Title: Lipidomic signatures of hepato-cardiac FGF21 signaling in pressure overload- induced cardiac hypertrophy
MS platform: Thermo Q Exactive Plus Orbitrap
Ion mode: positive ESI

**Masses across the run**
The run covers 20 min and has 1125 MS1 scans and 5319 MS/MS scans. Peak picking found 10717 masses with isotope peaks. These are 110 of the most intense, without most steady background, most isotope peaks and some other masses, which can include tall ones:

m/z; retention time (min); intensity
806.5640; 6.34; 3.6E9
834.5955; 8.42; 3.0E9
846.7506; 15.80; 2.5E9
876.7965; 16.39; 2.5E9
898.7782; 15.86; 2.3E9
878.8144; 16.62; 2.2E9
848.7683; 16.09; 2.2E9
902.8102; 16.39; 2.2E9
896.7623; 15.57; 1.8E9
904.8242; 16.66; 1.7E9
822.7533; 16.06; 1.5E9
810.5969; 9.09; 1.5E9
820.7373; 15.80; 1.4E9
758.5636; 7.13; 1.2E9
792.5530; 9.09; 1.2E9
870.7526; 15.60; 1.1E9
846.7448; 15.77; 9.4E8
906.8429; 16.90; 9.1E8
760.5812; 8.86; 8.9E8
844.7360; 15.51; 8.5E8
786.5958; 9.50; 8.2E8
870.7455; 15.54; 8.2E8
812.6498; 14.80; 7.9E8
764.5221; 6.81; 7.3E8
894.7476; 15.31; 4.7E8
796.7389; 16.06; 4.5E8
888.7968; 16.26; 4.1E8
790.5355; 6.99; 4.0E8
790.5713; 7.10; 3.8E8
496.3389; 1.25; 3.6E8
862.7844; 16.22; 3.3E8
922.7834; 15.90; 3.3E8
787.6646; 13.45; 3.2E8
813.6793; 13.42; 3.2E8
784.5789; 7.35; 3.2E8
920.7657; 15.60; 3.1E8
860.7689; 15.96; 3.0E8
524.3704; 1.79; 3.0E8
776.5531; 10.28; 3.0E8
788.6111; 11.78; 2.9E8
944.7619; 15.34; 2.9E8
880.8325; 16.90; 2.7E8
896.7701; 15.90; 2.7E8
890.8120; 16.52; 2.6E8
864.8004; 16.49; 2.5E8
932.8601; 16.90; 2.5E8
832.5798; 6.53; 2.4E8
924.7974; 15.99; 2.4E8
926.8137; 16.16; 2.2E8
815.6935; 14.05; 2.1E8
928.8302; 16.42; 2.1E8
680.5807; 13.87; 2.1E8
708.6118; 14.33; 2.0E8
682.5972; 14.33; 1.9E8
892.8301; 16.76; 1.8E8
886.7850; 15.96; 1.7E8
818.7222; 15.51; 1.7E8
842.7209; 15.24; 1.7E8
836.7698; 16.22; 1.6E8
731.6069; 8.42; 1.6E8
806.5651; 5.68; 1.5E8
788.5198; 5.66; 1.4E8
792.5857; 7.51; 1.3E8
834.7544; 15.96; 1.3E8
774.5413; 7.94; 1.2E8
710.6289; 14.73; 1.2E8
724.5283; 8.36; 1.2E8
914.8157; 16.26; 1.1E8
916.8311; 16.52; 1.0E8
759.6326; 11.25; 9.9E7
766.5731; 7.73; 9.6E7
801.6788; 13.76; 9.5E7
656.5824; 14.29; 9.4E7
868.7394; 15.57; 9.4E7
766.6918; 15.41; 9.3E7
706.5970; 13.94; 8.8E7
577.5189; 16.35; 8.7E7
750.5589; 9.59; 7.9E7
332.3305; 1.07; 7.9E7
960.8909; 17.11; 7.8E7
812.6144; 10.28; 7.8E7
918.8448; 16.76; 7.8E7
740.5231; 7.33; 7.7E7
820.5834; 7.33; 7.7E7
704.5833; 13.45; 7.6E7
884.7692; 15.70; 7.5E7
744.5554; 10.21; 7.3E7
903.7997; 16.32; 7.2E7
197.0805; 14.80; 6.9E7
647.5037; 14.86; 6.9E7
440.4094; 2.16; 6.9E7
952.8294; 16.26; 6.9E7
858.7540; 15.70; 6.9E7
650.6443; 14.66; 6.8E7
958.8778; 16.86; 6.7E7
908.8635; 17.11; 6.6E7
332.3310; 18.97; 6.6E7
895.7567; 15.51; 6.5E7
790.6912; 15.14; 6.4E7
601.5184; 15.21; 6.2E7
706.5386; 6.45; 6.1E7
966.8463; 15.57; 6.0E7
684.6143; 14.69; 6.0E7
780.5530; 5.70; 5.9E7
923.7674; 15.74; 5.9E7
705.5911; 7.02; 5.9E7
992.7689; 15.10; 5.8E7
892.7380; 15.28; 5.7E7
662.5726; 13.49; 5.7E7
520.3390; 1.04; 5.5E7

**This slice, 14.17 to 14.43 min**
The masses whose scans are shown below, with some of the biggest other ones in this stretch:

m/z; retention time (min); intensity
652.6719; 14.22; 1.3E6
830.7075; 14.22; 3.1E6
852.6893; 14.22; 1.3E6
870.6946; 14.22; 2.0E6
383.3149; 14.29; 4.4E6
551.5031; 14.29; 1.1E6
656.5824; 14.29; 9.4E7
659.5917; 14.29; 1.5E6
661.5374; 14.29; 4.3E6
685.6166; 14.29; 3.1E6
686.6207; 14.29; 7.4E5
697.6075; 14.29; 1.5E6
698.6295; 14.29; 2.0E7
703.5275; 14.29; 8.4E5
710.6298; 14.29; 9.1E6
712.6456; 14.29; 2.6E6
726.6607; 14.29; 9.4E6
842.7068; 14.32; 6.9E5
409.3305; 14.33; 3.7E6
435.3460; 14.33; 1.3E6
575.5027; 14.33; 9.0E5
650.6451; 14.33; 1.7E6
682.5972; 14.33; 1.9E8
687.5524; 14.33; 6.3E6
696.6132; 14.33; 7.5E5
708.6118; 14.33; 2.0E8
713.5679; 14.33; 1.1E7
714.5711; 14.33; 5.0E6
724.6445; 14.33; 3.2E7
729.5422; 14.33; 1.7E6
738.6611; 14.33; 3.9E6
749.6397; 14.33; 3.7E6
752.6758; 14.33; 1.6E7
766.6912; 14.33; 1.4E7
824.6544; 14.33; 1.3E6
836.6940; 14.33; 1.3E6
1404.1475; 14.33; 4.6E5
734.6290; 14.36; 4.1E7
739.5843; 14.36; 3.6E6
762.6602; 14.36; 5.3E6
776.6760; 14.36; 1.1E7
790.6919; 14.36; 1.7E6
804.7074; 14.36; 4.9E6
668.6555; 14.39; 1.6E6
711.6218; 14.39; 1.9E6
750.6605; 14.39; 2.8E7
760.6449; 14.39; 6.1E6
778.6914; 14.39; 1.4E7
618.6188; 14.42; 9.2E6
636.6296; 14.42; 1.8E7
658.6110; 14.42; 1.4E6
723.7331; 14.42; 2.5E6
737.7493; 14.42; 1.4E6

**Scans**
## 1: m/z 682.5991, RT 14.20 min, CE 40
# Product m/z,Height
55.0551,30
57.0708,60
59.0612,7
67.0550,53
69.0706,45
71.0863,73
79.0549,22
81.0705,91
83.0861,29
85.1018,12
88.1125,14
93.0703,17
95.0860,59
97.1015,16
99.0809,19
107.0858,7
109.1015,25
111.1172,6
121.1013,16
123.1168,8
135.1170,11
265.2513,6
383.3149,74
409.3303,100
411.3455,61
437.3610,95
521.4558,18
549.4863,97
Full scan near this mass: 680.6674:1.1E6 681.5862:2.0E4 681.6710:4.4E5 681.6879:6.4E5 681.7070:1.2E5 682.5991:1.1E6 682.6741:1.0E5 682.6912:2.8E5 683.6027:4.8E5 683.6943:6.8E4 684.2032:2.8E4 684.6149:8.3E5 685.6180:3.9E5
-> Composition C41H80NO6+; not identified further. Estimated probability 1.00. Class: Glycerolipids.
Peaks: 55.0551 C4H7+; 57.0708 C4H9+; 67.0550 C5H7+; 69.0706 C5H9+; 71.0863 C5H11+; 79.0549 C6H7+; 81.0705 C6H9+; 83.0861 C6H11+; 85.1018 C6H13+; 93.0703 C7H9+; 95.0860 C7H11+; 97.1015 C7H13+; 99.0809 C6H11O+; 107.0858 C8H11+; 109.1015 C8H13+; 111.1172 C8H15+; 121.1013 C9H13+; 123.1168 C9H15+; 135.1170 C10H15+; 383.3149 C23H43O4+; 409.3303 C25H45O4+; 521.4558 C33H61O4+ loss of C8H19NO2; 549.4863 C35H65O4+ loss of C6H15NO2

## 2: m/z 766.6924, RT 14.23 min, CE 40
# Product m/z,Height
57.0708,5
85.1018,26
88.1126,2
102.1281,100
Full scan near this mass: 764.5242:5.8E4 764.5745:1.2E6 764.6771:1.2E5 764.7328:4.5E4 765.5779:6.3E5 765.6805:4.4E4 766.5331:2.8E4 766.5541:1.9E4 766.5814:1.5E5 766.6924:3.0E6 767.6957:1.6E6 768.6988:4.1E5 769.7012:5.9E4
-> Fragments with one fitting formula: 102.1281 C6H16N+, 85.1018 C6H13+, 57.0708 C4H9+.

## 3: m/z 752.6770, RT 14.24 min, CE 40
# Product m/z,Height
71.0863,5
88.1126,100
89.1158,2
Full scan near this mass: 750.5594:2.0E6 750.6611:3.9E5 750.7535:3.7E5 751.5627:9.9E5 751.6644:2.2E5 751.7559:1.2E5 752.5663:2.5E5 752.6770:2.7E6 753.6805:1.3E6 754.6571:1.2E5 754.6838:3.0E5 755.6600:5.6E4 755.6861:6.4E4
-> Ion formula probably C46H90NO6+. Estimated probability 0.79.
Peaks: 71.0863 C5H11+

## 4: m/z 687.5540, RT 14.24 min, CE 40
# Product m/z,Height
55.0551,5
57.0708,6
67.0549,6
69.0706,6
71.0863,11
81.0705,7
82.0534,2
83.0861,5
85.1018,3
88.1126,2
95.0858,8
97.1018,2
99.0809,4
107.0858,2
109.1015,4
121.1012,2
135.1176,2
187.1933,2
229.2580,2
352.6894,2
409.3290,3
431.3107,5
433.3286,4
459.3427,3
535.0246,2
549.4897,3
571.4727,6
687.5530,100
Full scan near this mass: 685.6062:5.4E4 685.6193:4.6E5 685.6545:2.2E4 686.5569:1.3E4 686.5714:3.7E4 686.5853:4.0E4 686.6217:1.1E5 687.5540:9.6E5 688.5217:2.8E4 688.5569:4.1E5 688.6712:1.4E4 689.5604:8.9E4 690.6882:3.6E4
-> Ion formula probably C41H76NaO6+.
Peaks: 55.0551 C4H7+; 57.0708 C4H9+; 67.0549 C5H7+; 69.0706 C5H9+; 71.0863 C5H11+; 81.0705 C6H9+; 83.0861 C6H11+; 85.1018 C6H13+; 95.0858 C7H11+; 97.1018 C7H13+; 99.0809 C6H11O+; 107.0858 C8H11+; 109.1015 C8H13+; 121.1012 C9H13+; 135.1176 C10H15+; 409.3290 C23H46NaO4+; 433.3286 C25H46NaO4+; 571.4727 C35H64NaO4+ loss of C6H12O2; 687.5530 C41H76NaO6+ (precursor)

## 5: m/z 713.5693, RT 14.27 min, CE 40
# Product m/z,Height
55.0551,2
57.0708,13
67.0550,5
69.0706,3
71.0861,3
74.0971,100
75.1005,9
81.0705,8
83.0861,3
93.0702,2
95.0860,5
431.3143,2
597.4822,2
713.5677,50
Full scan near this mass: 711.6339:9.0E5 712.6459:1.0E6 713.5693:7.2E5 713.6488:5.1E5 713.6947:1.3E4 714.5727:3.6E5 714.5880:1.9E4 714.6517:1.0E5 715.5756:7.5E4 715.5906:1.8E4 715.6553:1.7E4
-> Composition C43H78NaO6+; not identified further. This ion alone may not settle the call. Some main peaks are unassigned, so the spectrum may be mixed.

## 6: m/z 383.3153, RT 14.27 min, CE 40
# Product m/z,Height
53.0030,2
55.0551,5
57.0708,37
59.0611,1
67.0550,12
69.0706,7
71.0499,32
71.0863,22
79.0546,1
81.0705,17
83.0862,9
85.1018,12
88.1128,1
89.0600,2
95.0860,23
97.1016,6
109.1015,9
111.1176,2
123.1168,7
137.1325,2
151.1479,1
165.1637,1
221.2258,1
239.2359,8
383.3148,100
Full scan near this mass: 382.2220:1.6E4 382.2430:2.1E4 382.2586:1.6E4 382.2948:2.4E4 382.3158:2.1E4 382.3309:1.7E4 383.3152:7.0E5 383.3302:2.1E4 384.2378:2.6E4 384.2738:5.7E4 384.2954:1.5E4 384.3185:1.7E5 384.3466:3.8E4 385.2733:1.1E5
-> C23H43O4+; most likely C23H44O5 as [M+H-H2O]+. No structure assigned. Estimated probability 0.82. Class: Glycerolipids.
Peaks: 53.0030 C3HO+; 55.0551 C4H7+; 57.0708 C4H9+; 67.0550 C5H7+; 69.0706 C5H9+; 71.0499 C4H7O+; 71.0863 C5H11+; 81.0705 C6H9+; 83.0862 C6H11+; 85.1018 C6H13+; 95.0860 C7H11+; 97.1016 C7H13+; 109.1015 C8H13+; 111.1176 C8H15+; 123.1168 C9H15+; 137.1325 C10H17+; 383.3148 C23H43O4+ (precursor)

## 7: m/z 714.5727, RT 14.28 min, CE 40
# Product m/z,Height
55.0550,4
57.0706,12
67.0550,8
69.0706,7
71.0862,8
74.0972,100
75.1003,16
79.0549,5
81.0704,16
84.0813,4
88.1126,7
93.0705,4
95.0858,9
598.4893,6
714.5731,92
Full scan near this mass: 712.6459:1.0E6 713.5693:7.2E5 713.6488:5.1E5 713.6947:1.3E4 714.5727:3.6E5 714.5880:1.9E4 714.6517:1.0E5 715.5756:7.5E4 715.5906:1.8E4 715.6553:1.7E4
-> Ion formula probably C43H78NaO6+. What was isolated is the M+1 isotope of that ion.

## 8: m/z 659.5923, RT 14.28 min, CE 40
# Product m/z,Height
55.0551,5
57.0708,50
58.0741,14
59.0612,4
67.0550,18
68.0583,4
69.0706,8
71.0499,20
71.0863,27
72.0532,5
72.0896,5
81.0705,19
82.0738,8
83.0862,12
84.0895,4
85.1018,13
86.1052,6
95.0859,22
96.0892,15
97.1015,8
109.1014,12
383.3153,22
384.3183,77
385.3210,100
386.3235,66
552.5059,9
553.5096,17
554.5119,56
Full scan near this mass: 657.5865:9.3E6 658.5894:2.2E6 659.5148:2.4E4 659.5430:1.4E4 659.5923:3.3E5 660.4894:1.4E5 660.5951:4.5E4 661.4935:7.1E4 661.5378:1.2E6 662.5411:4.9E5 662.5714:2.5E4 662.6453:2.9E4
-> Fragments with one fitting formula: 109.1014 C8H13+, 97.1015 C7H13+, 95.0859 C7H11+, 85.1018 C6H13+, 83.0862 C6H11+, 81.0705 C6H9+, 71.0863 C5H11+, 71.0499 C4H7O+, 69.0706 C5H9+, 67.0550 C5H7+, 57.0708 C4H9+, 55.0551 C4H7+.

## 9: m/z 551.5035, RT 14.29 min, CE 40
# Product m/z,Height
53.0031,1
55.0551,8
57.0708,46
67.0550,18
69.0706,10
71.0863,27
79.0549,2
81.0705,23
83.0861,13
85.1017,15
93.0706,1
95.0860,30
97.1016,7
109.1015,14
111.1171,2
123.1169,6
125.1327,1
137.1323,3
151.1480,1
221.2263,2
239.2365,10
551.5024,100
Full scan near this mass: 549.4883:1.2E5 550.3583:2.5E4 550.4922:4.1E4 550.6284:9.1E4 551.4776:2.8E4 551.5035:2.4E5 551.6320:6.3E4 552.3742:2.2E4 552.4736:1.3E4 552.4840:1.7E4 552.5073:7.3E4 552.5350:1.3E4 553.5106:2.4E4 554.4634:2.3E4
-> Composition C35H67O4+; not identified further. Estimated probability 1.00. Class: Glycerolipids.
Peaks: 55.0551 C4H7+; 57.0708 C4H9+; 67.0550 C5H7+; 69.0706 C5H9+; 71.0863 C5H11+; 81.0705 C6H9+; 83.0861 C6H11+; 85.1017 C6H13+; 95.0860 C7H11+; 97.1016 C7H13+; 109.1015 C8H13+; 123.1169 C9H15+; 137.1323 C10H17+; 239.2365 C16H31O+; 551.5024 C35H67O4+ (precursor)

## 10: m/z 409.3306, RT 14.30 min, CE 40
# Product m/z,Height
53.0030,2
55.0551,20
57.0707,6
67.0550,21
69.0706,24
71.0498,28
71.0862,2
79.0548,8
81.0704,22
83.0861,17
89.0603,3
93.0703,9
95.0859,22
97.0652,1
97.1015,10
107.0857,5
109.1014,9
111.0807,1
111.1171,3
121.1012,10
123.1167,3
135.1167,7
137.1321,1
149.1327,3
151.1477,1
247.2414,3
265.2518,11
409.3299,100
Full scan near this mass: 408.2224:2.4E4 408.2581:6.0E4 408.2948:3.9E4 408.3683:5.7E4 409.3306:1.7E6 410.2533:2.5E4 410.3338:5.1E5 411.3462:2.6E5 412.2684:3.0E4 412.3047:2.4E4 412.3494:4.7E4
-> Appears at about the same time as scan 1, which has this ion among its fragments, so it may be a piece broken off in the ion source. From this scan alone: Composition C25H45O4+; not identified further. Estimated probability 0.98.
Peaks: 53.0030 C3HO+; 55.0551 C4H7+; 57.0707 C4H9+; 67.0550 C5H7+; 69.0706 C5H9+; 71.0498 C4H7O+; 71.0862 C5H11+; 79.0548 C6H7+; 81.0704 C6H9+; 83.0861 C6H11+; 93.0703 C7H9+; 95.0859 C7H11+; 97.0652 C6H9O+; 97.1015 C7H13+; 107.0857 C8H11+; 109.1014 C8H13+; 111.0807 C7H11O+; 111.1171 C8H15+; 121.1012 C9H13+; 123.1167 C9H15+; 135.1167 C10H15+; 137.1321 C10H17+; 149.1327 C11H17+; 151.1477 C11H19+; 247.2414 C18H31+ loss of C7H14O4; 265.2518 C18H33O+ loss of C7H12O3; 409.3299 C25H45O4+ (precursor)

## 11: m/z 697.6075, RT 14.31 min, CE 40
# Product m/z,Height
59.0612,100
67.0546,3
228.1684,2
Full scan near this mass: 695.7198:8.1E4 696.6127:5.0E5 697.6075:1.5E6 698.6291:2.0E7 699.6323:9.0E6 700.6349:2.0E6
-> Ion formula probably C41H81N2O6+. This ion alone may not settle the call. Estimated probability 0.53.
Peaks: 59.0612 C2H7N2+

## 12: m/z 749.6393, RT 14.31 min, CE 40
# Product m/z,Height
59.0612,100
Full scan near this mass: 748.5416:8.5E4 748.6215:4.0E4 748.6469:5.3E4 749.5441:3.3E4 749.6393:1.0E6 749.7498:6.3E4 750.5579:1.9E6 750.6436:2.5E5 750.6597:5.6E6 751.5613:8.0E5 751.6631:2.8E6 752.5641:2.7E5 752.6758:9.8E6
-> Composition C45H85N2O6+; not identified further. This ion alone may not settle the call. Estimated probability 0.91.
Peaks: 59.0612 C2H7N2+

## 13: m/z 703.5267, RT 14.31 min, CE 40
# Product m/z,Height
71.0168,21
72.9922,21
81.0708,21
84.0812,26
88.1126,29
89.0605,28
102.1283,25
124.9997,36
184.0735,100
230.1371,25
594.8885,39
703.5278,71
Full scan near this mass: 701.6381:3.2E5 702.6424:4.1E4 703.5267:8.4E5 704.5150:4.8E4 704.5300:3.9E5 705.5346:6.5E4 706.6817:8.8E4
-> Fragments with one fitting formula: 102.1283 C6H16N+, 89.0605 C4H9O2+, 88.1126 C5H14N+, 84.0812 C5H10N+, 81.0708 C6H9+, 72.9922 C2HO3+. Possible markers: 89.0605 (polyethylene glycol unit), 84.0812 (lysine or pipecolate immonium).

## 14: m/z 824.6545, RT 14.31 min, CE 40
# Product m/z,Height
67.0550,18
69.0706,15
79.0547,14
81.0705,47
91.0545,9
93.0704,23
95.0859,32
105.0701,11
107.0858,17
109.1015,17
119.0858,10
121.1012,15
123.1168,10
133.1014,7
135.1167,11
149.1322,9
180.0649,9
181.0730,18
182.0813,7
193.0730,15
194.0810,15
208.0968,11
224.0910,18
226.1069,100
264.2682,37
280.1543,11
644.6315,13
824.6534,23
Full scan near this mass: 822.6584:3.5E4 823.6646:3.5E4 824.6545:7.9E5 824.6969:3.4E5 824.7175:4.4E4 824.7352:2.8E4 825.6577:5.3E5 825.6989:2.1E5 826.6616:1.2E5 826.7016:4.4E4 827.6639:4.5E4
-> Fragments with one fitting formula: 149.1322 C11H17+, 135.1167 C10H15+, 133.1014 C10H13+, 123.1168 C9H15+, 121.1012 C9H13+, 119.0858 C9H11+, 109.1015 C8H13+, 107.0858 C8H11+, 105.0701 C8H9+, 95.0859 C7H11+, 93.0704 C7H9+, 91.0545 C7H7+, 81.0705 C6H9+, 79.0547 C6H7+, 69.0706 C5H9+, 67.0550 C5H7+.

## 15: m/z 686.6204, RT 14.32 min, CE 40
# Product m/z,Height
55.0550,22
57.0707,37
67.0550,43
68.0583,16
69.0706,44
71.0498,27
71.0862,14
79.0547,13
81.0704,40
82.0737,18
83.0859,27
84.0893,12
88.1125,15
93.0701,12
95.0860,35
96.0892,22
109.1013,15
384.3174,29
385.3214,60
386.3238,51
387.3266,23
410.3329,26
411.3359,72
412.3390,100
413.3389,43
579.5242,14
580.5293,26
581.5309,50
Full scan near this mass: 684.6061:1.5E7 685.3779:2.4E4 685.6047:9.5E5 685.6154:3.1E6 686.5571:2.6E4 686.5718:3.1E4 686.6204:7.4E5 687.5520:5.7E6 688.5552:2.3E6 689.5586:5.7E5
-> Fragments with one fitting formula: 109.1013 C8H13+, 95.0860 C7H11+, 93.0701 C7H9+, 88.1125 C5H14N+, 83.0859 C6H11+, 81.0704 C6H9+, 79.0547 C6H7+, 71.0862 C5H11+, 71.0498 C4H7O+, 69.0706 C5H9+, 67.0550 C5H7+, 57.0707 C4H9+, 55.0550 C4H7+.

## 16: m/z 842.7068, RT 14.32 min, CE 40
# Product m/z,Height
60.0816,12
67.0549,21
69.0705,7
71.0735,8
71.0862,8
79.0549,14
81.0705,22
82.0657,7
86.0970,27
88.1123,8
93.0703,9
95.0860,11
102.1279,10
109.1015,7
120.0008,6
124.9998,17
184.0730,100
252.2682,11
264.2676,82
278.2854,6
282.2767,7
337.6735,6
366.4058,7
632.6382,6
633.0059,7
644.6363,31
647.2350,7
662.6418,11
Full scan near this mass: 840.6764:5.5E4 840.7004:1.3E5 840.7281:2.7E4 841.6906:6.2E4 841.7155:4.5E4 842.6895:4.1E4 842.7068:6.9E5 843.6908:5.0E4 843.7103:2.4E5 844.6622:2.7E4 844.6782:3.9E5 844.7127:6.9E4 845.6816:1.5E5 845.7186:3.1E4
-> Fragments with one fitting formula: 109.1015 C8H13+, 102.1279 C6H16N+, 95.0860 C7H11+, 93.0703 C7H9+, 88.1123 C5H14N+, 86.0970 C5H12N+, 82.0657 C5H8N+, 81.0705 C6H9+, 79.0549 C6H7+, 71.0862 C5H11+, 69.0705 C5H9+, 67.0549 C5H7+, 60.0816 C3H10N+.

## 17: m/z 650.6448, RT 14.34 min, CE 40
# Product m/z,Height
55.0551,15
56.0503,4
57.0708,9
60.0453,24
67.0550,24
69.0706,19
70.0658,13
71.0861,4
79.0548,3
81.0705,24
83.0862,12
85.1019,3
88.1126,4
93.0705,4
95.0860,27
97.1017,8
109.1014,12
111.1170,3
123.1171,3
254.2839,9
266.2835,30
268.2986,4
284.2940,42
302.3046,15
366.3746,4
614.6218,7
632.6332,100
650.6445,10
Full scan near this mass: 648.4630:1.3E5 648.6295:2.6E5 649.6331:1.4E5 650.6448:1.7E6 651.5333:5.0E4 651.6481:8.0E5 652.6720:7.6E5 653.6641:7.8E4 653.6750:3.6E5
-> C42H84NO3+; most likely C42H83NO3 as [M+H]+. No structure assigned. Estimated probability 0.96. Class: Sphingolipids.
Peaks: 55.0551 C4H7+; 57.0708 C4H9+; 60.0453 C2H6NO+; 67.0550 C5H7+; 69.0706 C5H9+; 70.0658 C4H8N+; 71.0861 C5H11+; 81.0705 C6H9+; 83.0862 C6H11+; 88.1126 C5H14N+; 95.0860 C7H11+; 97.1017 C7H13+; 109.1014 C8H13+; 254.2839 C17H36N+; 266.2835 C18H36N+; 284.2940 C18H38NO+; 302.3046 C18H40NO2+; 614.6218 C42H80NO+ loss of 2 H2O; 632.6332 C42H82NO2+ loss of H2O; 650.6445 C42H84NO3+ (precursor)

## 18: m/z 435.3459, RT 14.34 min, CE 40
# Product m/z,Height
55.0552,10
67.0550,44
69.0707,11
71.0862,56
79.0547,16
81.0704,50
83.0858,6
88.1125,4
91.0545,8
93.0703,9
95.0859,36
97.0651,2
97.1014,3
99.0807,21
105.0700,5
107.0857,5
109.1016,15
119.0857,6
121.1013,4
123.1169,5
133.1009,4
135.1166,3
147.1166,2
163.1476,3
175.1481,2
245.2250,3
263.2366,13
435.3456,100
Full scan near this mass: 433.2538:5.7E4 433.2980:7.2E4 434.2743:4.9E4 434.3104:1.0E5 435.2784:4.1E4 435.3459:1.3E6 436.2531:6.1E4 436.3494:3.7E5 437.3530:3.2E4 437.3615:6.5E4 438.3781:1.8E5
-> Ion formula probably C27H47O4+.
Peaks: 55.0552 C4H7+; 67.0550 C5H7+; 69.0707 C5H9+; 71.0862 C5H11+; 79.0547 C6H7+; 81.0704 C6H9+; 83.0858 C6H11+; 91.0545 C7H7+; 93.0703 C7H9+; 95.0859 C7H11+; 97.0651 C6H9O+; 97.1014 C7H13+; 99.0807 C6H11O+; 105.0700 C8H9+; 107.0857 C8H11+; 109.1016 C8H13+; 119.0857 C9H11+; 121.1013 C9H13+; 123.1169 C9H15+; 133.1009 C10H13+; 135.1166 C10H15+; 147.1166 C11H15+; 175.1481 C13H19+; 263.2366 C18H31O+ loss of C9H16O3; 435.3456 C27H47O4+ (precursor)

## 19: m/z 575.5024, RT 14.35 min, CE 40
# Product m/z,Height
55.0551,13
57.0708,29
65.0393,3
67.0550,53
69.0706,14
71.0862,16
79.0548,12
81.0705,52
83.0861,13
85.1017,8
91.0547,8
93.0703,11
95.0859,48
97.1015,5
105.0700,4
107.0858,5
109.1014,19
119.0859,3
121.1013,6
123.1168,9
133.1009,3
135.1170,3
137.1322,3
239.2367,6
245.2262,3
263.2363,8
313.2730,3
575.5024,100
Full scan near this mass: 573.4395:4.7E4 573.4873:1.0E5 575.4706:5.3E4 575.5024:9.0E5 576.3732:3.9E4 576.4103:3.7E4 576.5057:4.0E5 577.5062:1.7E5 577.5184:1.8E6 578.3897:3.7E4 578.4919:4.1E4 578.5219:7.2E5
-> Composition C37H67O4+; not identified further. Estimated probability 1.00. Class: Glycerolipids.
Peaks: 55.0551 C4H7+; 57.0708 C4H9+; 65.0393 C5H5+; 67.0550 C5H7+; 69.0706 C5H9+; 71.0862 C5H11+; 79.0548 C6H7+; 81.0705 C6H9+; 83.0861 C6H11+; 85.1017 C6H13+; 91.0547 C7H7+; 93.0703 C7H9+; 95.0859 C7H11+; 97.1015 C7H13+; 105.0700 C8H9+; 107.0858 C8H11+; 109.1014 C8H13+; 119.0859 C9H11+; 121.1013 C9H13+; 123.1168 C9H15+; 133.1009 C10H13+; 135.1170 C10H15+; 137.1322 C10H17+; 239.2367 C16H31O+; 245.2262 C18H29+; 263.2363 C18H31O+; 313.2730 C19H37O3+; 575.5024 C37H67O4+ (precursor)

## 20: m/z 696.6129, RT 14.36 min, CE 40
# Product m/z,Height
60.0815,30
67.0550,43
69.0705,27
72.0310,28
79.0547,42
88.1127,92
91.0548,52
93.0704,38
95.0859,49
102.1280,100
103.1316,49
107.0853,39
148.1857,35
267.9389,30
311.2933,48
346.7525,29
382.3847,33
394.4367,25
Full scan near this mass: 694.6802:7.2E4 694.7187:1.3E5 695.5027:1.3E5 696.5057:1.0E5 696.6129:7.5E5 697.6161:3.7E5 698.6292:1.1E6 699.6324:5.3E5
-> Ion formula probably C42H82NO6+. Estimated probability 0.54.
Peaks: 67.0550 C5H7+; 69.0705 C5H9+; 79.0547 C6H7+; 91.0548 C7H7+; 93.0704 C7H9+; 95.0859 C7H11+; 107.0853 C8H11+

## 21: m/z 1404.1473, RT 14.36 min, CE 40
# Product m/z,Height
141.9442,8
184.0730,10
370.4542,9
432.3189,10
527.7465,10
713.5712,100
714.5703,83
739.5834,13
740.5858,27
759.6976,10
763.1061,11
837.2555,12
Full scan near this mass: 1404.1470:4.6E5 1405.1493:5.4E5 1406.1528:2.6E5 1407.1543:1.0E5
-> Comes out with scan 5, and together they fit one molecule, C43H78O6, as [M+Na]+ there and [2M+Na]+ here. So this ion is probably C86H156NaO12+.

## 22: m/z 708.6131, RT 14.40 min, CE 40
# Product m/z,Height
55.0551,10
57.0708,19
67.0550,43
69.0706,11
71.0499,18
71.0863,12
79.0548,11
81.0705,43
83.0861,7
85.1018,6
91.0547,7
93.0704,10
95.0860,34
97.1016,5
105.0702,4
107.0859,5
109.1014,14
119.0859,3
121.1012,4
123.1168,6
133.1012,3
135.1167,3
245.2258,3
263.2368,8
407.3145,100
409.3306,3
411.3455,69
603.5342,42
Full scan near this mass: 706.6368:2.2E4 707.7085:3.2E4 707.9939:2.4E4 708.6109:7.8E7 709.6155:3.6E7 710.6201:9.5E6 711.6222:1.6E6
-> Elutes with scan 5, and the two masses fit one molecule, C43H78O6, as [M+Na]+ there and [M+NH4]+ here. The ion is then C43H82NO6+.
Peaks: 55.0551 C4H7+; 57.0708 C4H9+; 67.0550 C5H7+; 69.0706 C5H9+; 71.0499 C4H7O+; 71.0863 C5H11+; 79.0548 C6H7+; 81.0705 C6H9+; 83.0861 C6H11+; 85.1018 C6H13+; 91.0547 C7H7+; 93.0704 C7H9+; 95.0860 C7H11+; 97.1016 C7H13+; 105.0702 C8H9+; 107.0859 C8H11+; 109.1014 C8H13+; 123.1168 C9H15+; 263.2368 C18H31O+; 407.3145 C25H43O4+; 603.5342 C39H71O4+ loss of C4H11NO2

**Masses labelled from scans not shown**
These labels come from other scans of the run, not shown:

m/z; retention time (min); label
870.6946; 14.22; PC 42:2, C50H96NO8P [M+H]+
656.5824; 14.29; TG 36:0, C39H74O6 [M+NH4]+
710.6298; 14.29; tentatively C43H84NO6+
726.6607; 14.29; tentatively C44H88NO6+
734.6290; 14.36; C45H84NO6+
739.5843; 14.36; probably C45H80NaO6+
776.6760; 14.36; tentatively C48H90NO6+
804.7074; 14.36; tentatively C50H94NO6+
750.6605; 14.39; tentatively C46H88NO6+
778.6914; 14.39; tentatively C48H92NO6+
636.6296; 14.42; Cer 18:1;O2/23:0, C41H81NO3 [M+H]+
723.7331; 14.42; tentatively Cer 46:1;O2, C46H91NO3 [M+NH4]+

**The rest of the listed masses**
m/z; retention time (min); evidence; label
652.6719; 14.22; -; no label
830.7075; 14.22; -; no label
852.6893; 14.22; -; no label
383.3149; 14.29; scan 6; probably C23H44O5 [M+H-H2O]+
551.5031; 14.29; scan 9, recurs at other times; C35H67O4+ (perhaps background, or a peak's tail)
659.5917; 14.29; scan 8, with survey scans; probably an isotope peak of 656.5824
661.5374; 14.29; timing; probably [M+Na]+ of the molecule that gives 656.5824 (TG 36:0)
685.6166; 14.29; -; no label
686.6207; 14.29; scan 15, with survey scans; probably an isotope peak of 685.6166
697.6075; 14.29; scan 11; tentatively C41H81N2O6+
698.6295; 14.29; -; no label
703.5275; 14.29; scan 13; no label
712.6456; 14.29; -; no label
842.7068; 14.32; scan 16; no label
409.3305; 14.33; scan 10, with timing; C25H45O4+, probably an in-source fragment of the molecule that gives 682.5972 (C41H80NO6+)
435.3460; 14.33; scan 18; tentatively C27H47O4+
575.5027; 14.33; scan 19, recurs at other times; C37H67O4+ (perhaps background, or a peak's tail)
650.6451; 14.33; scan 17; probably C42H83NO3 [M+H]+
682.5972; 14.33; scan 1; C41H80NO6+
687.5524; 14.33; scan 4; tentatively C41H76NaO6+
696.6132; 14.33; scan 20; tentatively C42H82NO6+
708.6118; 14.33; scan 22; probably C43H78O6 [M+NH4]+
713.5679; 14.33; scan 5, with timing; probably [M+Na]+ of the molecule that gives 708.6118 (C43H78O6)
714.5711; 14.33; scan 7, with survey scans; probably an isotope peak of 713.5679
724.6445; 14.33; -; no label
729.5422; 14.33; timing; probably [M+K]+ of the molecule that gives 708.6118 (C43H78O6)
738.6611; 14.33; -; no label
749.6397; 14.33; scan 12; probably C45H85N2O6+
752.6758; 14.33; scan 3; tentatively C46H90NO6+
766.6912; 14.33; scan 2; no label
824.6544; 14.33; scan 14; no label
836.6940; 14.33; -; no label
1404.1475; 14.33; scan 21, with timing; probably [2M+Na]+ of the molecule that gives 708.6118 (C43H78O6)
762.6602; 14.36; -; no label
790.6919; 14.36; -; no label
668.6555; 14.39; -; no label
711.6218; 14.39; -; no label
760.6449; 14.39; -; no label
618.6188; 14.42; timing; probably [M+H-H2O]+ of the molecule that gives 636.6296 (Cer 18:1;O2/23:0)
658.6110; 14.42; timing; probably [M+Na]+ of the molecule that gives 636.6296 (Cer 18:1;O2/23:0)
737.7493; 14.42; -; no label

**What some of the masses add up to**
- At 14.29 min, 2 masses probably come from one molecule, TG 36:0 (C39H74O6): 656.5824 [M+NH4]+ and 661.5374 [M+Na]+.
- At 14.33 min, 4 masses probably come from one molecule, C43H78O6: 708.6118 [M+NH4]+, 713.5679 [M+Na]+, 729.5422 [M+K]+ and 1404.1475 [2M+Na]+.
- At 14.42 min, 3 masses probably come from one molecule, Cer 18:1;O2/23:0 (C41H81NO3): 636.6296 [M+H]+, 658.6110 [M+Na]+ and 618.6188 [M+H-H2O]+.